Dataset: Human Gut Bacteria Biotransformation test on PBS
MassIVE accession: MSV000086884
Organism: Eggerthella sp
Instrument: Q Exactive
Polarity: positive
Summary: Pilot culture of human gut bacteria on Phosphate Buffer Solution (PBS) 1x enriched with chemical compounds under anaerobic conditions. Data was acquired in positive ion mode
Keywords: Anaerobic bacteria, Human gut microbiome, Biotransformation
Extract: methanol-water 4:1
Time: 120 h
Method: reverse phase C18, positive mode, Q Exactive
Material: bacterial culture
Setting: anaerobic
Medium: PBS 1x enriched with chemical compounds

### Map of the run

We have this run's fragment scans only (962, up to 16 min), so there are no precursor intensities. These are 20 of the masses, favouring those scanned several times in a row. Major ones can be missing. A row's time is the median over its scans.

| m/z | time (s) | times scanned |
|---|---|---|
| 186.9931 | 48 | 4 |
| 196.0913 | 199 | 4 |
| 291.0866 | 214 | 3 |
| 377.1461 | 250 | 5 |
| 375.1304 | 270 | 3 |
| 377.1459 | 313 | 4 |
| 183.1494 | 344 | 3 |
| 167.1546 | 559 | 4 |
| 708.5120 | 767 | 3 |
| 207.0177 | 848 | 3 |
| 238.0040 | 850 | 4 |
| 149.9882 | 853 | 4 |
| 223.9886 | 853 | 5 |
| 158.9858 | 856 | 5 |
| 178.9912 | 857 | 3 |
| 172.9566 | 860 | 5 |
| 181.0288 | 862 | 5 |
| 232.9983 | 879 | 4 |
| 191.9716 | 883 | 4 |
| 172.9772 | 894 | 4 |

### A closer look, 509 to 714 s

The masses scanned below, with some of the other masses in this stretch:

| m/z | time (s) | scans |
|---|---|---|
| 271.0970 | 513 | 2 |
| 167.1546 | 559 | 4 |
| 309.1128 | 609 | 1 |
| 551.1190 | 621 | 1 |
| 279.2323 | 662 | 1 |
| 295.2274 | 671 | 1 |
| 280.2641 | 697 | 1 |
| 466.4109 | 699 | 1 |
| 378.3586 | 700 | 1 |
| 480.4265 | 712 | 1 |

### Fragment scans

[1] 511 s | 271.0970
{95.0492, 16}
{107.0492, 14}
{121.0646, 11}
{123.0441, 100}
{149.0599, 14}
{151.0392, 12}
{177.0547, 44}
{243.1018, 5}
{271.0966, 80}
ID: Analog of Dihydrodaidzein (O=C1c2ccc(O)cc2OCC1c1ccc(O)cc1); mass difference +14.0157, +CH2. Formula C16H14O4, [M+H]+. Likely change: one more CH2 (methylated form or homolog). The formula is firmer than the structure.

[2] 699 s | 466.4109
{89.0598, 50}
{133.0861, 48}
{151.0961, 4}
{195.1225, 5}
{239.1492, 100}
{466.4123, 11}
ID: Likely formula C25H52O6 ([M+NH4]+, ion C25H56NO6+). (p = 0.89).
Ranked candidates for C25H52O6 [M+NH4]+: CCCCCCCCCCCCCCCOCCOCCOCCOCCOCCO (29%) | CCCCCCCCCCCCCC(C)OCCOCCOCCOCCOCCO (in silico) (6%) | something else (65%)

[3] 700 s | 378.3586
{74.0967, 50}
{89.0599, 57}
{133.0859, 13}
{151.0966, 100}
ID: Tentative composition C21H48NO4+. (p = 0.64)

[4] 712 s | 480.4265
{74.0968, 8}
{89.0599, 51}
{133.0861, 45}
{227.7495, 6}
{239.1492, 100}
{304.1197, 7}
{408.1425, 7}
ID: [M+NH4]+ of C26H54O6; a weak lead is 2-[2-[2-[2-(2-hexadecoxyethoxy)ethoxy]ethoxy]ethoxy]ethanol, CCCCCCCCCCCCCCCCOCCOCCOCCOCCOCCO or something close to it. (p = 0.55)

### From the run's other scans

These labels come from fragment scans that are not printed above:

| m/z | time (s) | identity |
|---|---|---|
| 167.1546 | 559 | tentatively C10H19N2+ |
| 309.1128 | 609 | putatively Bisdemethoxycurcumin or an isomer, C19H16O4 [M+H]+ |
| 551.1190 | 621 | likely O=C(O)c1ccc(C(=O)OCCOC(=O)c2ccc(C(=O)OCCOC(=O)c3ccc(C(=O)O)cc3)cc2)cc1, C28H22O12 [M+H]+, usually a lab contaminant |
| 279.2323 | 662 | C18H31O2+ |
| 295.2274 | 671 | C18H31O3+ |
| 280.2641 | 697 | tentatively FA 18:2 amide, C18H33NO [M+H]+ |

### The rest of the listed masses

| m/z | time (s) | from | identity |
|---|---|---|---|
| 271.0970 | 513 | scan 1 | probably C16H14O4 [M+H]+ |
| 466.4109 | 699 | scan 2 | probably C25H52O6 [M+NH4]+ |
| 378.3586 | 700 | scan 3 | tentatively C21H48NO4+ |
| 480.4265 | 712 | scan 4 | tentatively 2-[2-[2-[2-(2-hexadecoxyethoxy)ethoxy]ethoxy]ethoxy]ethanol or an isomer, C26H54O6 [M+NH4]+, usually a lab contaminant |